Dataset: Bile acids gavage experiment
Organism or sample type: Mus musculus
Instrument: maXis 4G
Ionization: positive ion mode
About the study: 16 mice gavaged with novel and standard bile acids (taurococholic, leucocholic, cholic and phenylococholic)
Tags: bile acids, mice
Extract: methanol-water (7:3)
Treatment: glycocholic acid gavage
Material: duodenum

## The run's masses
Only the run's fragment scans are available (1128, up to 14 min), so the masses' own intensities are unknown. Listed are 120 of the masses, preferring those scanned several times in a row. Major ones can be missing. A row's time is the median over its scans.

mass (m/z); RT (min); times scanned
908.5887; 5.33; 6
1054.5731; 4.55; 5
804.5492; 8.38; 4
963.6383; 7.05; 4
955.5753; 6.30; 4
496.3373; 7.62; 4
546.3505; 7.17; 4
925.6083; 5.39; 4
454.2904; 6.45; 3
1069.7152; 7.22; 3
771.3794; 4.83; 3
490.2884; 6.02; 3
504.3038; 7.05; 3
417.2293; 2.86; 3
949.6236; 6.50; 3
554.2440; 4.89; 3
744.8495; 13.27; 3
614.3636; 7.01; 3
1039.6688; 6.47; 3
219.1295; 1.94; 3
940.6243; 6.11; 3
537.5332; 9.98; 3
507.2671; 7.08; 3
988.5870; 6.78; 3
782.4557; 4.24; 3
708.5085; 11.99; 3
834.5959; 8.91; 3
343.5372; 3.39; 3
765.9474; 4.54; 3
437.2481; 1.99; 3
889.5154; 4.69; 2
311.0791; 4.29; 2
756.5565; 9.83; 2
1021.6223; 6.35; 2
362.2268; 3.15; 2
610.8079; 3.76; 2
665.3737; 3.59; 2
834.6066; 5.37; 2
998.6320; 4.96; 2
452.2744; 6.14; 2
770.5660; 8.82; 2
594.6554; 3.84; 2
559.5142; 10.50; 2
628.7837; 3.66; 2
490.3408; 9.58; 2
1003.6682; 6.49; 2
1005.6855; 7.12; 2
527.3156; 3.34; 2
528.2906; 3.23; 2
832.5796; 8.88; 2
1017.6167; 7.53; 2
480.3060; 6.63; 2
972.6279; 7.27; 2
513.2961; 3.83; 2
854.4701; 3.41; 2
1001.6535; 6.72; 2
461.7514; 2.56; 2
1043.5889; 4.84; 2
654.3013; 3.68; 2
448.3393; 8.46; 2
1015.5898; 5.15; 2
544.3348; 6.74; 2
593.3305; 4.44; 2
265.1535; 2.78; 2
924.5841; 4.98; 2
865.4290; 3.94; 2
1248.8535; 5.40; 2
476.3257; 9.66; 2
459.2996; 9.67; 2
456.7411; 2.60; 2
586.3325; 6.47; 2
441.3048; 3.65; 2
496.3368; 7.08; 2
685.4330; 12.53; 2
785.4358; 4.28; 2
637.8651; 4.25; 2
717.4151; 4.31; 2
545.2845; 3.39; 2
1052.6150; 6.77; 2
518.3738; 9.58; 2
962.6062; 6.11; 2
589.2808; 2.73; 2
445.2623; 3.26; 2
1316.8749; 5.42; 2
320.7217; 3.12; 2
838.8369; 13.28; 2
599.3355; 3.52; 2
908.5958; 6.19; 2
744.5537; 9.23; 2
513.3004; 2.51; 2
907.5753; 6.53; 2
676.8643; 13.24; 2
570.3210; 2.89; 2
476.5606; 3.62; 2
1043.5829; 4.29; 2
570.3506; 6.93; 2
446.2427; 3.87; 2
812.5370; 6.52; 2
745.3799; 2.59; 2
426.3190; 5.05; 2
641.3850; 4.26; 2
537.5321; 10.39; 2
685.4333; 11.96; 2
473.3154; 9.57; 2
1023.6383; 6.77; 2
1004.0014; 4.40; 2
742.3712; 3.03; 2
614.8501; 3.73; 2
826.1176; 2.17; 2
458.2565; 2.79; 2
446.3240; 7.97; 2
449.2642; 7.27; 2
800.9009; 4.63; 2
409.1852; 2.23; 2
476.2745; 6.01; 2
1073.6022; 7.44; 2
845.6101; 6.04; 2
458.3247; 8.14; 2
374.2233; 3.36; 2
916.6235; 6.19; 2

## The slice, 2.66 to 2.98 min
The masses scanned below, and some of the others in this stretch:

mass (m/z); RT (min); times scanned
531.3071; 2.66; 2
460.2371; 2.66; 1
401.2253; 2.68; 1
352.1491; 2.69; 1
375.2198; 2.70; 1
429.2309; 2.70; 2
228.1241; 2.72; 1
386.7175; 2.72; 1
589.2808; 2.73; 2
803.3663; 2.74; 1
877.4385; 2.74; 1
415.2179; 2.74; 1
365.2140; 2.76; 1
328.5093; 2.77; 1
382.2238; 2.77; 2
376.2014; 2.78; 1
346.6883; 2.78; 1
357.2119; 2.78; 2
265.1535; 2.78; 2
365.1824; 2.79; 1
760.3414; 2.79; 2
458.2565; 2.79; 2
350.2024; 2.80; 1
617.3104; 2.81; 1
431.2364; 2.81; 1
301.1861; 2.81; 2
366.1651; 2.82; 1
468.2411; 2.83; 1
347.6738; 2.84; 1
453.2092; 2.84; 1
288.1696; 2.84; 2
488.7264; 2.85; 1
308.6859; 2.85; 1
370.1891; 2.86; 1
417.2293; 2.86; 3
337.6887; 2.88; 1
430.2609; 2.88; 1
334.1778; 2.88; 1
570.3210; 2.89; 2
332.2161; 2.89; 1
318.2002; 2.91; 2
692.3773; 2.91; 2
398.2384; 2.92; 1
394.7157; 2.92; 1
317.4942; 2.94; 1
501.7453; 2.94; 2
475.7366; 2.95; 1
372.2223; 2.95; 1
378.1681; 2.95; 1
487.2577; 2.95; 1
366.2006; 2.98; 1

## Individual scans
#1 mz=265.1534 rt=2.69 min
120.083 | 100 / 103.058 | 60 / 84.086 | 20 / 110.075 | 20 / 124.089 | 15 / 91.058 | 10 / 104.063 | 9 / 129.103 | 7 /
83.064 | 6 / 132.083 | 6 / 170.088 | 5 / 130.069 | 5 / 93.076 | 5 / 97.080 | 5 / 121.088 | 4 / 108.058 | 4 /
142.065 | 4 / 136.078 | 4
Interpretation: The ion is C14H21N2O3+. This scan alone may not settle the call. Much of the strong signal is not assigned to this ion.

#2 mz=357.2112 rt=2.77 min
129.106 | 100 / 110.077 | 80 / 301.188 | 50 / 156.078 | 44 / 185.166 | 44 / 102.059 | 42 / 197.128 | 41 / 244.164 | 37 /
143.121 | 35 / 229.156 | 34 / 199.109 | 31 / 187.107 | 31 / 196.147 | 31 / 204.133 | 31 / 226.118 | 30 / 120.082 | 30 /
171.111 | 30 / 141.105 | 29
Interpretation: No confident match or formula.

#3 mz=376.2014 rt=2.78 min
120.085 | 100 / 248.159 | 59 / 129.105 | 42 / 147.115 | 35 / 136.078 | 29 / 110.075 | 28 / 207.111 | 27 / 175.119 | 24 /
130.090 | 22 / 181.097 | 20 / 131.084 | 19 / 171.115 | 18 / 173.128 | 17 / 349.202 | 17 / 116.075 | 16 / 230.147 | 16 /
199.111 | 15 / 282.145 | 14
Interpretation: Precursor loses C6H10O4 to 230.147.

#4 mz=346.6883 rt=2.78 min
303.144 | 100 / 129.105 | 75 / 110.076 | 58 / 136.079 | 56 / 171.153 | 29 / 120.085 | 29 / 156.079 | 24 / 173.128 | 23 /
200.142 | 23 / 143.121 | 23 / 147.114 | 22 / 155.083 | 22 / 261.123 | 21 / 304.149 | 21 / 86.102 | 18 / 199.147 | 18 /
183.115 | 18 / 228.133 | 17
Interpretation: No confident match or formula.

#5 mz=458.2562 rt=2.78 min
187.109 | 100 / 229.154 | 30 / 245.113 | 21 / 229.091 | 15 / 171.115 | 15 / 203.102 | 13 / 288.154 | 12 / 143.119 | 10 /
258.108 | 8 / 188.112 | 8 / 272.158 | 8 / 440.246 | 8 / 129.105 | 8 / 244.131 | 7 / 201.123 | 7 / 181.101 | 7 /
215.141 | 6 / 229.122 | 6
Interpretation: Not annotated.

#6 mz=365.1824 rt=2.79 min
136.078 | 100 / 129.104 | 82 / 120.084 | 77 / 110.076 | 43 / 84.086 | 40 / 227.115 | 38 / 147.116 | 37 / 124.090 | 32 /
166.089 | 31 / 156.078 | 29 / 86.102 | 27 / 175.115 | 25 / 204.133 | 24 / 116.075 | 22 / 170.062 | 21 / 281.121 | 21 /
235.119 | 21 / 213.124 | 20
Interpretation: Low-mass fragments fit 156.078 C6H10N3O2+.

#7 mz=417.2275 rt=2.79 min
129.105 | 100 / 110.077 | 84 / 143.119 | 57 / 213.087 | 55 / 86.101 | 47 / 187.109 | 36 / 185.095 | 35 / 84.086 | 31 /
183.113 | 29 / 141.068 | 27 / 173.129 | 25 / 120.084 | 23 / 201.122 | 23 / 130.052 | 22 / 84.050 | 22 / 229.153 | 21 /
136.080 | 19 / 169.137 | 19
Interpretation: Low-mass fragments fit 173.129 C8H17N2O2+.

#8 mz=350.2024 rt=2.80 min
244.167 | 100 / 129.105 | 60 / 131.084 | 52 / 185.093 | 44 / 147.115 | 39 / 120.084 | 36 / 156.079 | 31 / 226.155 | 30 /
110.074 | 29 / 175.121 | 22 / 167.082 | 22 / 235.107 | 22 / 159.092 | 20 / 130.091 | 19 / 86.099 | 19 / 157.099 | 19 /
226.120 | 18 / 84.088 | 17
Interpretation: Low-mass fragments fit 159.092 C10H11N2+. Commonly read as 159.092 (tryptophan immonium), though other structures fit.

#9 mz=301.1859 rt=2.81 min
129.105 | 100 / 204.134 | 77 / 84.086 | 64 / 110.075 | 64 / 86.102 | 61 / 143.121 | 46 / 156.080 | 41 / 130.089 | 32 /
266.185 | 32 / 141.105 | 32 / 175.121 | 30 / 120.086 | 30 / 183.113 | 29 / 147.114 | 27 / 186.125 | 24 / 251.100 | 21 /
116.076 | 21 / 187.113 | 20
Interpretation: Low-mass fragments fit 147.114 C6H15N2O2+.

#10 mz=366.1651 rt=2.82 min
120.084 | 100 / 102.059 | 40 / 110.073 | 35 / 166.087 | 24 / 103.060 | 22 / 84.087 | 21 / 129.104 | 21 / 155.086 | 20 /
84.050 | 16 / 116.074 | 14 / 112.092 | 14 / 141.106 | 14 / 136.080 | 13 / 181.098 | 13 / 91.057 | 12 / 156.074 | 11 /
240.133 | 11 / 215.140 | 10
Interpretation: Tentative composition C17H24N3O6+. This scan alone may not settle the call. Much of the strong signal is not assigned to this ion.

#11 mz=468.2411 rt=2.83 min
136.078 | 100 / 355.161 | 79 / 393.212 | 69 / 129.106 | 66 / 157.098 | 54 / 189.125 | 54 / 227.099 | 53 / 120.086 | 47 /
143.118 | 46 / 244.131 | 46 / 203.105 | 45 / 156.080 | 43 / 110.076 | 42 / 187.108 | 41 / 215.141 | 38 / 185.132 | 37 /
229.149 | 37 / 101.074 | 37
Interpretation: Precursor loses C2H5NO2 to 393.212. Low-mass fragments fit 157.098 C7H13N2O2+, 143.118 C7H15N2O+.

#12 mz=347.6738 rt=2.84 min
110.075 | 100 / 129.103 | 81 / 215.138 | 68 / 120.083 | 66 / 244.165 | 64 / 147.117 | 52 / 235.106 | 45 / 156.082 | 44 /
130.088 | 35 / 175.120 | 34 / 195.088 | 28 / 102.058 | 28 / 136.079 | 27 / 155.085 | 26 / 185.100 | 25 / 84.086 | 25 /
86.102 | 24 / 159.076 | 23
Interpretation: Low-mass fragments fit 147.117 C11H15+, 129.103 C6H13N2O+.

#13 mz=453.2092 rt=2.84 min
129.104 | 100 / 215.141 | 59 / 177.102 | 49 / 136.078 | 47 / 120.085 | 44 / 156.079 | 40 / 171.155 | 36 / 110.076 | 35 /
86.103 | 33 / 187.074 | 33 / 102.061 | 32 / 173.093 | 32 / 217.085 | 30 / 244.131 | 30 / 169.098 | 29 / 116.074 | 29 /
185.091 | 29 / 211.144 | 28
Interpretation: Low-mass fragments fit 173.093 C7H13N2O3+, 169.098 C8H13N2O2+.

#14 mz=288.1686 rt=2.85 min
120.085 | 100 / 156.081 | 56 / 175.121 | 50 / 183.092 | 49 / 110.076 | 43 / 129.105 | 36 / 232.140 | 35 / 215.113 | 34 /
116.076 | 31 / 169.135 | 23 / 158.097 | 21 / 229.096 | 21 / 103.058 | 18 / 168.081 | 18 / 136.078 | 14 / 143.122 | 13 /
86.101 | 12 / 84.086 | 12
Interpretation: Precursor loses C3H9N to 229.096.

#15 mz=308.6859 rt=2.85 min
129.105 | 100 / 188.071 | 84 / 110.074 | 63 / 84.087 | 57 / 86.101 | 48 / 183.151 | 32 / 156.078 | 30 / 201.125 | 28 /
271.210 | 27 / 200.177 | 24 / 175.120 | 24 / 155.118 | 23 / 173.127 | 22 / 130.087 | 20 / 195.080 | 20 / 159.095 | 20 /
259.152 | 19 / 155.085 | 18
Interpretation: Unassigned.

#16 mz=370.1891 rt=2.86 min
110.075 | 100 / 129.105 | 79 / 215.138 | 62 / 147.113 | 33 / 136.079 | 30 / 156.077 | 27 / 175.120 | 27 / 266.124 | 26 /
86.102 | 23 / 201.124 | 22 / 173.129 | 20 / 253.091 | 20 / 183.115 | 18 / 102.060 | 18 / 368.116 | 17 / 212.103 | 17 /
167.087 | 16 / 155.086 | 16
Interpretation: Low-mass fragments fit 173.129 C8H17N2O2+, 156.077 C6H10N3O2+, 155.086 C12H11+, 147.113 C6H15N2O2+.

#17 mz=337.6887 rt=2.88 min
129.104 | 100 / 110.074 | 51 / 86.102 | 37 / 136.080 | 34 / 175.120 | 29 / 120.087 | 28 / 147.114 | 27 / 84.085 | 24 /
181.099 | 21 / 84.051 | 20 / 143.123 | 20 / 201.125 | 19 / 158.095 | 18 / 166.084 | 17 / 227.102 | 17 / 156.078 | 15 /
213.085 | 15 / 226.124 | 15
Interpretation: No confident match or formula.

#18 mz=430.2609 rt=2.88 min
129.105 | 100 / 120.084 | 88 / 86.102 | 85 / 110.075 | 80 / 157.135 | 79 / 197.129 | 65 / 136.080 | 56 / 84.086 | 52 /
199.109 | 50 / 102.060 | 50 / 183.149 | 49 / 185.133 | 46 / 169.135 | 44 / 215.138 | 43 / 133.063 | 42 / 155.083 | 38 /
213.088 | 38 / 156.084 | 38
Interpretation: Low-mass fragments fit 169.135 C9H17N2O+.

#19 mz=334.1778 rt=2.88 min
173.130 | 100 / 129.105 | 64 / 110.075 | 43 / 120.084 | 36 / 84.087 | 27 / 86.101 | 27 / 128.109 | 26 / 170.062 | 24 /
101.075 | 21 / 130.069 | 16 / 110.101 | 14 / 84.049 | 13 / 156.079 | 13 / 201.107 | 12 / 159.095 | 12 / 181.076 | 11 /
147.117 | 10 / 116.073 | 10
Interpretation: Tentative composition C14H28N3O4S+. This scan alone may not settle the call. Much of the strong signal is not assigned to this ion.

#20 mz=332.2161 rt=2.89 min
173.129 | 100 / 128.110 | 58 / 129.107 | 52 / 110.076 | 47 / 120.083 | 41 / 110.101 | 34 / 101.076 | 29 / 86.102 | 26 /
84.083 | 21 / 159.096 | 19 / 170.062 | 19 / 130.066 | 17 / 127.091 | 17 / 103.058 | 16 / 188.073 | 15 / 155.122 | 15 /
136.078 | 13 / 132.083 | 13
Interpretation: The ion is C15H30N3O5+. This scan alone may not settle the call. Much of the strong signal is not assigned to this ion.

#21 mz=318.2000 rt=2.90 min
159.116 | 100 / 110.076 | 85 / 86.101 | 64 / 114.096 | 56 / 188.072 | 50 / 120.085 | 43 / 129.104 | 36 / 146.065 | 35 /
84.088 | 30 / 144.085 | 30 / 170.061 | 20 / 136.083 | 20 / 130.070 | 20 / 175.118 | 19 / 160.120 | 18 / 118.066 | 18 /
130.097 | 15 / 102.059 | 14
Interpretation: Tentative composition C14H28N3O5+. This scan alone may not settle the call. Much of the strong signal is not assigned to this ion.

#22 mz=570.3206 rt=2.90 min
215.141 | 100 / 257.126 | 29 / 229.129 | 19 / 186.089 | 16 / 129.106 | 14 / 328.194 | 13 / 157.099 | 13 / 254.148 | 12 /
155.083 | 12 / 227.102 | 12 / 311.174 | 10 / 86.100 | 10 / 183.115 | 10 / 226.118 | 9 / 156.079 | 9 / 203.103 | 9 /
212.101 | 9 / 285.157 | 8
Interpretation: Tentative composition C25H44N7O8+.
Fragment ions: 155.083 C7H11N2O2+; 186.089 C7H12N3O3+; 203.103 C8H15N2O4+; 215.141 C10H19N2O3+; 257.126 C10H17N4O4+; 285.157 C12H21N4O4+; 311.174 C16H25NO5+•; 328.194 C9H26N7O6+

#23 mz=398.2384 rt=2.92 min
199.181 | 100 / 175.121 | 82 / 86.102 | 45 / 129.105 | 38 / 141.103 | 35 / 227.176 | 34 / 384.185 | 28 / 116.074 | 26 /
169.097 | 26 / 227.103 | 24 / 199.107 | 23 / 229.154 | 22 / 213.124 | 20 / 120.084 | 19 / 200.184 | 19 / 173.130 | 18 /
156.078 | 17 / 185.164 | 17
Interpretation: Low-mass fragments fit 169.097 C8H13N2O2+, 141.103 C7H13N2O+.

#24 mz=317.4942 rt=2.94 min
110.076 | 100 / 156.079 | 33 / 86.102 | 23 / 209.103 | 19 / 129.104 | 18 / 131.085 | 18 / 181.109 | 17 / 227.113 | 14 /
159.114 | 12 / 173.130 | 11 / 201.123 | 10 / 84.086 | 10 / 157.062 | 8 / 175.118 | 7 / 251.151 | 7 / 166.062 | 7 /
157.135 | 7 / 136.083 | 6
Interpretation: Not annotated.

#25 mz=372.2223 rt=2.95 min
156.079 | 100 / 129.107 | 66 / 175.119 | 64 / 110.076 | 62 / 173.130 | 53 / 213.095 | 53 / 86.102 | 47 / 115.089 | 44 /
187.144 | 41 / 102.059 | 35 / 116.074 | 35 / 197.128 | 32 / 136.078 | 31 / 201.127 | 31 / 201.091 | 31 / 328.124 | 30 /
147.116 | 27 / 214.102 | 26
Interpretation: No confident match or formula.

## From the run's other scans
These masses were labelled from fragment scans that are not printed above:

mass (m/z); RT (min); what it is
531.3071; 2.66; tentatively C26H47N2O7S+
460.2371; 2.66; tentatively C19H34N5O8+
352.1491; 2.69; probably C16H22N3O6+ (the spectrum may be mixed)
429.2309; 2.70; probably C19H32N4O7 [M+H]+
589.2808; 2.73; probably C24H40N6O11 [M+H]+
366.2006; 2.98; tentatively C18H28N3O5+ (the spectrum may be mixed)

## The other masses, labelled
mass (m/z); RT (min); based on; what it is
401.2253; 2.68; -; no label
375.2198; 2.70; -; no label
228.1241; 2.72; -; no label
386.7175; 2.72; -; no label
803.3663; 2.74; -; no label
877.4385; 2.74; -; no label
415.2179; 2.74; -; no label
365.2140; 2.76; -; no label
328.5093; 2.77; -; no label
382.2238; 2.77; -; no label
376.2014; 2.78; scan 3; no label
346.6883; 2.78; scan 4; no label
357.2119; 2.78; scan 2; no label
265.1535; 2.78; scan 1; probably C14H21N2O3+ (the spectrum may be mixed)
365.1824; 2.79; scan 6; no label
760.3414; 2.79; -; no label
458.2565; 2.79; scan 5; no label
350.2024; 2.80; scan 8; no label
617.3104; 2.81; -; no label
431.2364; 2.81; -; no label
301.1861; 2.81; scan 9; no label
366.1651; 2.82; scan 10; tentatively C17H24N3O6+ (the spectrum may be mixed)
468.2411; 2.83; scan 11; no label
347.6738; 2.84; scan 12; no label
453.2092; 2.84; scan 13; no label
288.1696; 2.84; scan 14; no label
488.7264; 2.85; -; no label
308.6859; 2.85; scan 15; no label
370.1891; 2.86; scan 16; no label
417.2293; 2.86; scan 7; no label
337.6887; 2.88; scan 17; no label
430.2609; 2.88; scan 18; no label
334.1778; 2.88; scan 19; tentatively C14H28N3O4S+ (the spectrum may be mixed)
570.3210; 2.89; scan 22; tentatively C25H44N7O8+
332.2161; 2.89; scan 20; probably C15H30N3O5+ (the spectrum may be mixed)
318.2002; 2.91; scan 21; tentatively C14H28N3O5+ (the spectrum may be mixed)
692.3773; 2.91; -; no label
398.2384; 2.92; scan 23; no label
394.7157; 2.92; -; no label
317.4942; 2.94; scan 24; no label
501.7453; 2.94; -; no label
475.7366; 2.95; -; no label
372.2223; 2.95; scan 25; no label
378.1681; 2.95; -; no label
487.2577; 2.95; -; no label